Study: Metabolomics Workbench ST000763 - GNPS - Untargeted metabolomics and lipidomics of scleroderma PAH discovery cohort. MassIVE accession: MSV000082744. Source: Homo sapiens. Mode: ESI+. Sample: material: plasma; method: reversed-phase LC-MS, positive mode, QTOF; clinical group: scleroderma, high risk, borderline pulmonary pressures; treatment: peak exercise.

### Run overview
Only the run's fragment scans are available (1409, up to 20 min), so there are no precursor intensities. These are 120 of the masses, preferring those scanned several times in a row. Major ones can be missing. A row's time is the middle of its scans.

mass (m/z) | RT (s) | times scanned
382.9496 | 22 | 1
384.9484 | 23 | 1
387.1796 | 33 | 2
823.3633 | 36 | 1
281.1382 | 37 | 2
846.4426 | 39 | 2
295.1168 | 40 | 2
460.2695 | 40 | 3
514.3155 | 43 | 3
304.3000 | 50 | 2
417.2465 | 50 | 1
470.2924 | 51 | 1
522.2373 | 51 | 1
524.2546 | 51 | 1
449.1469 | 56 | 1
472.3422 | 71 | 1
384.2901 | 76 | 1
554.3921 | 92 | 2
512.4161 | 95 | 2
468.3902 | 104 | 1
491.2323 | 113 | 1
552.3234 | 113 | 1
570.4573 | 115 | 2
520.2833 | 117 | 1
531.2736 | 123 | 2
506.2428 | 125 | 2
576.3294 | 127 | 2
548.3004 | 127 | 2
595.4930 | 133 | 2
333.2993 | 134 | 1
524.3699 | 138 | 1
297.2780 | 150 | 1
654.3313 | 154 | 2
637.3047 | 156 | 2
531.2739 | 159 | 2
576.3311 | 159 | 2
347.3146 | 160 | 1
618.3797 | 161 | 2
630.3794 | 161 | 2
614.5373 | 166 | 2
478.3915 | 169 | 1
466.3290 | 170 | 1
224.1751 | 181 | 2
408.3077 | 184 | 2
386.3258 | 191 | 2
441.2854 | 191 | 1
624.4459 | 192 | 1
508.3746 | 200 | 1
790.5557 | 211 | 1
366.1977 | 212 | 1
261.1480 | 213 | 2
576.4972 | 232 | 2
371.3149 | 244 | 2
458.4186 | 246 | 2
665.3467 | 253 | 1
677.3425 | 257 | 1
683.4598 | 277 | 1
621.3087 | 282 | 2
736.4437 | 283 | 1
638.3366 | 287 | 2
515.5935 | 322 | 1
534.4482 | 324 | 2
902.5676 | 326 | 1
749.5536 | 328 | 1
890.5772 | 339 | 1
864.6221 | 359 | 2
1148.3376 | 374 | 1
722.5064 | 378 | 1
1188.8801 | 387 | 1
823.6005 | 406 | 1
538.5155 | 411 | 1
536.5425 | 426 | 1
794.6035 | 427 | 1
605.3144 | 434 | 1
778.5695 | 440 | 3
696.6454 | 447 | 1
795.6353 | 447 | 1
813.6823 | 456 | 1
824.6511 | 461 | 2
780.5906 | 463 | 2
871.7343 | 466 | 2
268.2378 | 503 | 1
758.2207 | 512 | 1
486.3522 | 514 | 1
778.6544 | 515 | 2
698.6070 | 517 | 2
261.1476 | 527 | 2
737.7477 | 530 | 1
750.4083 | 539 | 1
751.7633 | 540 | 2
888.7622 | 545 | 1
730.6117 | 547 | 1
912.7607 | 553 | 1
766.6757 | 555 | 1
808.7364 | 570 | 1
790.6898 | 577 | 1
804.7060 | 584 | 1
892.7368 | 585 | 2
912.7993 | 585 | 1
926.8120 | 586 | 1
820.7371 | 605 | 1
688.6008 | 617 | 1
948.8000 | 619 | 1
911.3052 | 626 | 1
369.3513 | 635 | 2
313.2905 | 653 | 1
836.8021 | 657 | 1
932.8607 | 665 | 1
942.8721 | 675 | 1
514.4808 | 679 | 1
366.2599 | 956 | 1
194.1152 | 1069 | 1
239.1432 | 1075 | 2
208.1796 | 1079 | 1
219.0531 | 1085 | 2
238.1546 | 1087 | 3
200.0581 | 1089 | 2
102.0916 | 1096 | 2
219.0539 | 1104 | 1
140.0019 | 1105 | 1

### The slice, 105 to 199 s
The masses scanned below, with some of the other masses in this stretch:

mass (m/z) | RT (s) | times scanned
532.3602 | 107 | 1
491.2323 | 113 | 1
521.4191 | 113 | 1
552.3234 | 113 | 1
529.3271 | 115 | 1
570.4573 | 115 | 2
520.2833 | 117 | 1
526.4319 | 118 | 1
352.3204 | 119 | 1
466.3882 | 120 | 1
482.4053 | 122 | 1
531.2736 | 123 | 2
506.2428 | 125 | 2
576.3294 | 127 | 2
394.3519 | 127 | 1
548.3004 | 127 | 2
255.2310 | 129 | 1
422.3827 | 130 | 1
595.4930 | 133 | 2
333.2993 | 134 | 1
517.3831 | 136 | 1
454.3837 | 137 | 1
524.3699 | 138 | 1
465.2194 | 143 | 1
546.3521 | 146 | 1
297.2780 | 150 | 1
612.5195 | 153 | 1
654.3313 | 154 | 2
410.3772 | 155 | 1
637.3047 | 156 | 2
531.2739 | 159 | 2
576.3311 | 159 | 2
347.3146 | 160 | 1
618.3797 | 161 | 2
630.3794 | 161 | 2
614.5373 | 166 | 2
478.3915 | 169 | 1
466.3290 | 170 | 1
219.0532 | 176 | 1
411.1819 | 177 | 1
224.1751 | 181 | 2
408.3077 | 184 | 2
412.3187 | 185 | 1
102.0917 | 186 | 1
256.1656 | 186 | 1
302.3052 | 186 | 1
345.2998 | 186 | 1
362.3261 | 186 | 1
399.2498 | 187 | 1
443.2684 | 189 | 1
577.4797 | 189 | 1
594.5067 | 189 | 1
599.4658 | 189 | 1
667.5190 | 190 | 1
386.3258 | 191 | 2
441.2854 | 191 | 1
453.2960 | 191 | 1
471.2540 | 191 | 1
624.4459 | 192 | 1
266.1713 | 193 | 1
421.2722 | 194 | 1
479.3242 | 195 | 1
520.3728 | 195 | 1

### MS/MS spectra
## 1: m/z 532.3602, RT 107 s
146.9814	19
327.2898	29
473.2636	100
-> Tentative composition C29H51NNaO6+. This ion alone may not settle the call.

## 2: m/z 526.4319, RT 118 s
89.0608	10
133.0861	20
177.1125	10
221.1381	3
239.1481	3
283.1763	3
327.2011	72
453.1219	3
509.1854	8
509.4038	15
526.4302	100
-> Ion C27H60NO8+, likely [M+NH4]+ of C27H56O8; structure open.
Assigned peaks: 283.1763: C12H27O7+; 327.2011: C14H31O8+; 509.4038: C27H57O8+ (loss of NH3); 526.4302: C27H60NO8+ (precursor)

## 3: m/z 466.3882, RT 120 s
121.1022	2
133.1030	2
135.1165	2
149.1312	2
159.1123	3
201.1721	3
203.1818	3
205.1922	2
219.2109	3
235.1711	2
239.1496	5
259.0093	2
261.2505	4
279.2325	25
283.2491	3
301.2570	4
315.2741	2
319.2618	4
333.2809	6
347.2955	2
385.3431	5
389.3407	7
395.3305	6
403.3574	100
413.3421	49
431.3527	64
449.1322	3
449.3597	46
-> Ion formula C28H52NO4+; adduct and structure open.
Assigned peaks: 279.2325: C18H31O2+; 333.2809: C22H37O2+; 389.3407: C26H45O2+ (loss of C2H7NO2); 395.3305: C28H43O+; 403.3574: C27H47O2+ (loss of CH5NO2); 413.3421: C28H45O2+ (loss of 2 H2O + NH3); 431.3527: C28H47O3+ (loss of H2O + NH3)

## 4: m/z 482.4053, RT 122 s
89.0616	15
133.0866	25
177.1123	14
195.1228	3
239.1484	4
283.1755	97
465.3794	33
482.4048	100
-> Ion C25H56NO7+, likely [M+NH4]+ of C25H52O7; structure open. Class: Organooxygen compounds.
Possible structures for C25H52O7 [M+NH4]+ (probability): CCCCCCCCCCCCCOCCOCCOCCOCCOCCOCCO 22%; CCCCCCCCCCCC(C)OCCOCCOCCOCCOCCOCCO (in silico) 10%; none of these 68%
Assigned peaks: 239.1484: C10H23O6+; 283.1755: C12H27O7+; 465.3794: C25H53O7+ (loss of NH3); 482.4048: C25H56NO7+ (precursor)

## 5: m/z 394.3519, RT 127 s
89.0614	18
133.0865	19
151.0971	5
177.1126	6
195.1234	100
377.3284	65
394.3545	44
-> Ion C21H48NO5+, likely [M+NH4]+ of C21H44O5; structure open. Class: Organooxygen compounds.
Possible structures for C21H44O5 [M+NH4]+ (probability): 2-[2-[2-(2-tridecoxyethoxy)ethoxy]ethoxy]ethanol, CCCCCCCCCCCCCOCCOCCOCCOCCO 26%; 2-[2-[2-[2-(11-methyldodecoxy)ethoxy]ethoxy]ethoxy]ethanol, CC(C)CCCCCCCCCCOCCOCCOCCOCCO 3%; none of these 71%
Assigned peaks: 151.0971: C6H15O4+; 195.1234: C8H19O5+; 377.3284: C21H45O5+ (loss of NH3); 394.3545: C21H48NO5+ (precursor)

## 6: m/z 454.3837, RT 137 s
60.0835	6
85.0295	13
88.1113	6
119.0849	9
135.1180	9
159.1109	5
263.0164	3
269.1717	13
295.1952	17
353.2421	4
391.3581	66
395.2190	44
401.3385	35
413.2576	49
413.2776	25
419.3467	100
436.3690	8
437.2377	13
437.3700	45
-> Mass differences fit H2O + NH3 to 419.3467. Low-mass fragments fit 135.1180 C10H15+, 119.0849 C9H11+, 88.1113 C5H14N+. Formula: undetermined. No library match.

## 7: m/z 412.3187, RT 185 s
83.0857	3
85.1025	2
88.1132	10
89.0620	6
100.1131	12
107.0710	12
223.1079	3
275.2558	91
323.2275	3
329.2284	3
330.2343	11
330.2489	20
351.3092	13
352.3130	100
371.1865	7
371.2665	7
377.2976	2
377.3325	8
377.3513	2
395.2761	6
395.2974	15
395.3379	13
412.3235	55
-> Low-mass fragments fit 107.0710 C4H11O3+, 100.1131 C6H14N+, 88.1132 C5H14N+. Formula: undetermined. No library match.

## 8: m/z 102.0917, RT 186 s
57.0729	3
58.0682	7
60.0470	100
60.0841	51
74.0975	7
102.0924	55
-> Tentative composition C5H12NO+.

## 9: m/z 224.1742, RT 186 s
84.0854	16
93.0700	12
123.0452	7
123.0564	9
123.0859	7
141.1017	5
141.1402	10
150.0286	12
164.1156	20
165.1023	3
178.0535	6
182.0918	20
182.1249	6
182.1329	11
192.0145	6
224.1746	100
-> Mass differences fit C3H9N to 165.1023. Low-mass fragments fit 93.0700 C7H9+. Formula: undetermined. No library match.

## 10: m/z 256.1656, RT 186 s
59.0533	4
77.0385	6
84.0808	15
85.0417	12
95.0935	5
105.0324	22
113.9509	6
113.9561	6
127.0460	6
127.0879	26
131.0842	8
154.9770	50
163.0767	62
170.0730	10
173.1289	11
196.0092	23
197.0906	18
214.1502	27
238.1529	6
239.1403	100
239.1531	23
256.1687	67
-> Mass differences fit NH3 to 239.1403. Low-mass fragments fit 84.0808 C5H10N+, 77.0385 C6H5+. Formula: undetermined. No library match.

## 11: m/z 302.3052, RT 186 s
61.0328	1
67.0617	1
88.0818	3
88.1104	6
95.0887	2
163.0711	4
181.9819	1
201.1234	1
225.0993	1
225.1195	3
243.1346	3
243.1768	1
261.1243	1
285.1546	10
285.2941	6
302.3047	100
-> Tentative composition C18H40NO2+.

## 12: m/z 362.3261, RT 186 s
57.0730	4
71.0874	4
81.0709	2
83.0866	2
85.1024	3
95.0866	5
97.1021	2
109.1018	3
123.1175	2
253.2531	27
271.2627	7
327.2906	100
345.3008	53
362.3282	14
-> Likely the lipid MG 17:0 (C20H40O4, [M+NH4]+).
Assigned peaks: 95.0866: C7H11+; 253.2531: C17H33O+; 271.2627: C17H35O2+ (loss of C3H9NO2); 327.2906: C20H39O3+ (loss of H2O + NH3); 345.3008: C20H41O4+ (loss of NH3); 362.3282: C20H44NO4+ (precursor)

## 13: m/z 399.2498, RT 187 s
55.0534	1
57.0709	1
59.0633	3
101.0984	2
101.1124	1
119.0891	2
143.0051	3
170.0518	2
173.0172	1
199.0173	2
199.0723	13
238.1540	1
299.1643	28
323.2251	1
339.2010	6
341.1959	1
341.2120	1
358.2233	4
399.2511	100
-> Ion formula C18H40O7P+; adduct and structure open.

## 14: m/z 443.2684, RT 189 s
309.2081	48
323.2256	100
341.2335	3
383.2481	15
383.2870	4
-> Mass differences fit C2H4O2 to 383.2481. Candidate ion formulas, none certain: C21H39N4O4S+ 0.10. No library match.

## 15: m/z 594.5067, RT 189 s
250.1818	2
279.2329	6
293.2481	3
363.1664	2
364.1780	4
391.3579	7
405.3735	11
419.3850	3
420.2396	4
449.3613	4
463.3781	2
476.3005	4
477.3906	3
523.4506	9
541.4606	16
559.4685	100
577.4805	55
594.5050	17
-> Ion C36H68NO5+, likely [M+NH4]+ of C36H64O5; structure open.

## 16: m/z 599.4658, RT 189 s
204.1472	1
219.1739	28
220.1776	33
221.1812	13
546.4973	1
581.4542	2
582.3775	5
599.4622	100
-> Elutes with scan 15, and together they fit one molecule, C36H64O5, as [M+NH4]+ there and [M+Na]+ here. So this ion is probably C36H64NaO5+.

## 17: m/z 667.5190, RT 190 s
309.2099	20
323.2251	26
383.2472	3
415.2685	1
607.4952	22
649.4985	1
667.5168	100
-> Candidate ion formulas, none certain: C38H72N2O5P+ 0.10; C36H75O8S+ 0.09. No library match.

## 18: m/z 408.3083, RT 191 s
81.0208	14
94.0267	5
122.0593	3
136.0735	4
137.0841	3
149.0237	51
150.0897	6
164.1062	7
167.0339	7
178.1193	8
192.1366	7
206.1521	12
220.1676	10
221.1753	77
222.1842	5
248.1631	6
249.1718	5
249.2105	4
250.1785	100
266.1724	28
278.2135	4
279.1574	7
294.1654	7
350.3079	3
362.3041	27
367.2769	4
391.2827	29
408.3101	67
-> Tentative composition C24H42NO4+. This scan alone may not settle the call.
Assigned peaks: 149.0237: C8H5O3+; 164.1062: C10H14NO+; 167.0339: C8H7O4+; 221.1753: C11H25O4+; 222.1842: C14H24NO+; 278.2135: C17H28NO2+; 362.3041: C23H40NO2+ (loss of CH2O2); 391.2827: C24H39O4+ (loss of NH3); 408.3101: C24H42NO4+ (precursor)

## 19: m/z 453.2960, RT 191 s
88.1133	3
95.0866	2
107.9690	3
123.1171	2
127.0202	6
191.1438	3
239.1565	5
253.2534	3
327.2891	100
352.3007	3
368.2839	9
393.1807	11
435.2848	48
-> Ion C22H46O7P+, likely [M+H]+ of C22H45O7P; structure open.
Possible structures for C22H45O7P [M+H]+ (probability): CCCCCCCCCCCCCCCCC(=O)OCC(O)COP(=O)(OC)OC (in silico) 15%; none of these 85%
Assigned peaks: 327.2891: C20H39O3+; 435.2848: C22H44O6P+ (loss of H2O)

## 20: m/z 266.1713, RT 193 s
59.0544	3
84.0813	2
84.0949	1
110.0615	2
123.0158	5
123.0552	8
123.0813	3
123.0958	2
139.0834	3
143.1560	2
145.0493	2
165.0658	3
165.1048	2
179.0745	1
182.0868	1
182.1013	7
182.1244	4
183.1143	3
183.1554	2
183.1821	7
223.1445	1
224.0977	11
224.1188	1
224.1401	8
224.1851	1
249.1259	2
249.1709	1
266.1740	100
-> Tentative composition C13H25NNaO3+. This ion alone may not settle the call.

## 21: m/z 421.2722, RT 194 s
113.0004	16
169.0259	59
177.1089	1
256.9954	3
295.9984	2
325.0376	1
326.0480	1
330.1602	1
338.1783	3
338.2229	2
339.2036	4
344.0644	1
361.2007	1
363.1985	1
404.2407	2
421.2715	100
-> Candidate ion formulas, none certain: C21H42O6P+ 0.13. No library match.

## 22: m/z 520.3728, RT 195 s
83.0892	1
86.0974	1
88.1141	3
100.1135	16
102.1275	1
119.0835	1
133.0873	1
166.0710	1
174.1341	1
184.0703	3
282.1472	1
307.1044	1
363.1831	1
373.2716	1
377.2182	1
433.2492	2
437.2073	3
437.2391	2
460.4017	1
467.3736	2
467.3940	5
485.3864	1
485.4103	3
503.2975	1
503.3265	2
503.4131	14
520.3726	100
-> Low-mass fragments fit 174.1341 C6H16N5O+, 102.1275 C6H16N+. Formula: undetermined. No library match.

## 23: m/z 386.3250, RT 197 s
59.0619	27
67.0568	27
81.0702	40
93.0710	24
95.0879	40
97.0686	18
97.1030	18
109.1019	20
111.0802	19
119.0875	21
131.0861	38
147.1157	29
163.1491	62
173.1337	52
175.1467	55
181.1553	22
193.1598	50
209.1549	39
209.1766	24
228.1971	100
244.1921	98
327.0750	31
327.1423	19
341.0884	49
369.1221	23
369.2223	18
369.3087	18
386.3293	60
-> Candidate ion formulas, none certain: C22H44NO4+ 0.64. If C22H44NO4+: fragments: 244.1921 C13H26NO3+, 228.1971 C13H26NO2+, 209.1549 C13H21O2+, 193.1598 C13H21O+, 173.1337 C13H17+, 163.1491 C12H19+, 131.0861 C10H11+, 111.0802 C7H11O+, 109.1019 C8H13+, 81.0702 C6H9+. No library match.

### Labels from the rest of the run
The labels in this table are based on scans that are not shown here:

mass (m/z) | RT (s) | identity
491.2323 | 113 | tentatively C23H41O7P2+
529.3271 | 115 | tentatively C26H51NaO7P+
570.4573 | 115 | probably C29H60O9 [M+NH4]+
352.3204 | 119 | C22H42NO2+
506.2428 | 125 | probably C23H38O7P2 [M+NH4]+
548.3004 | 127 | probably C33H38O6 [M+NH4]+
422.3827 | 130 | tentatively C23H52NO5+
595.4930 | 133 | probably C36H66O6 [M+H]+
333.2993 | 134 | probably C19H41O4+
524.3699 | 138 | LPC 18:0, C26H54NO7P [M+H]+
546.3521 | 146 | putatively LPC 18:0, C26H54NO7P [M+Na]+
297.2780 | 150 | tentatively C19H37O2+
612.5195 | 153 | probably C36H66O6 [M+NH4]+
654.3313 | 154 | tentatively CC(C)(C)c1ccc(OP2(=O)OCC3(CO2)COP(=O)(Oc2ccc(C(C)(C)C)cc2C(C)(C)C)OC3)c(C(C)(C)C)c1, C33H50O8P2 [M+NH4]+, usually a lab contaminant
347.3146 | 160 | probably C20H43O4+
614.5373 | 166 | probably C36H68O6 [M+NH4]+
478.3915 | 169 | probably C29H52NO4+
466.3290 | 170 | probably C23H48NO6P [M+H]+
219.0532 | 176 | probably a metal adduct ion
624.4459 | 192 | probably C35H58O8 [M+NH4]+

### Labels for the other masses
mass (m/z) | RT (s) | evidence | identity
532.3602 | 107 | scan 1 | tentatively C29H51NNaO6+
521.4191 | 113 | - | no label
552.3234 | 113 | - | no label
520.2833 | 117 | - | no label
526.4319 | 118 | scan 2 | probably C27H56O8 [M+NH4]+
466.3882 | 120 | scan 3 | C28H52NO4+
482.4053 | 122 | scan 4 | probably C25H52O7 [M+NH4]+
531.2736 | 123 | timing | probably [M+H]+ of the molecule that gives 548.3004 (C33H38O6)
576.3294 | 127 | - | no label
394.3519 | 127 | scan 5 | probably C21H44O5 [M+NH4]+
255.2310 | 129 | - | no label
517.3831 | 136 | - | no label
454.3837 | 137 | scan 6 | no label
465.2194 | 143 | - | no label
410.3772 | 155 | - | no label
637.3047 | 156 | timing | probably [M+H]+ of the molecule that gives 654.3313 (C33H50O8P2), usually a lab contaminant
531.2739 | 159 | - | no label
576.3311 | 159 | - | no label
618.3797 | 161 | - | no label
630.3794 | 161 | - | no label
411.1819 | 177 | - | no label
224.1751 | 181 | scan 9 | no label
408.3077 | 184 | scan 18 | tentatively C24H42NO4+
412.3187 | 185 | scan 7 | no label
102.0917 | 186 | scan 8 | tentatively C5H12NO+
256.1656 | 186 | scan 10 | no label
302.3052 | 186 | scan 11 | tentatively C18H40NO2+
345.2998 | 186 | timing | probably [M+H]+ of the molecule that gives 362.3261 (likely MG 17:0)
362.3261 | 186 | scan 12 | likely MG 17:0, C20H40O4 [M+NH4]+
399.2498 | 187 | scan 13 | probably C18H40O7P+
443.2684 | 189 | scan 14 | no label
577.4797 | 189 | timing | probably [M+H]+ of the molecule that gives 594.5067 (C36H64O5)
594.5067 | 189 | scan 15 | probably C36H64O5 [M+NH4]+
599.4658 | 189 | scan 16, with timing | probably [M+Na]+ of the molecule that gives 594.5067 (C36H64O5)
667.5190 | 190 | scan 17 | no label
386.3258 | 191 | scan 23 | no label
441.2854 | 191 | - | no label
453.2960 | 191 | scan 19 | probably C22H45O7P [M+H]+
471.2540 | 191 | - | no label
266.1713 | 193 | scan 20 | tentatively C13H25NNaO3+
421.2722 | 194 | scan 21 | no label
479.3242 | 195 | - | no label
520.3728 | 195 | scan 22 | no label

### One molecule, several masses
- At 127 s, 2 masses probably come from one molecule, C33H38O6: 548.3004 [M+NH4]+ and 531.2736 [M+H]+.
- At 154 s, 2 masses probably come from one molecule, tentatively CC(C)(C)c1ccc(OP2(=O)OCC3(CO2)COP(=O)(Oc2ccc(C(C)(C)C)cc2C(C)(C)C)OC3)c(C(C)(C)C)c1 (C33H50O8P2), usually a lab contaminant: 654.3313 [M+NH4]+ and 637.3047 [M+H]+.
- At 186 s, 2 masses probably come from one molecule, likely MG 17:0 (C20H40O4): 362.3261 [M+NH4]+ and 345.2998 [M+H]+.
- At 189 s, 3 masses probably come from one molecule, C36H64O5: 594.5067 [M+NH4]+, 577.4797 [M+H]+ and 599.4658 [M+Na]+.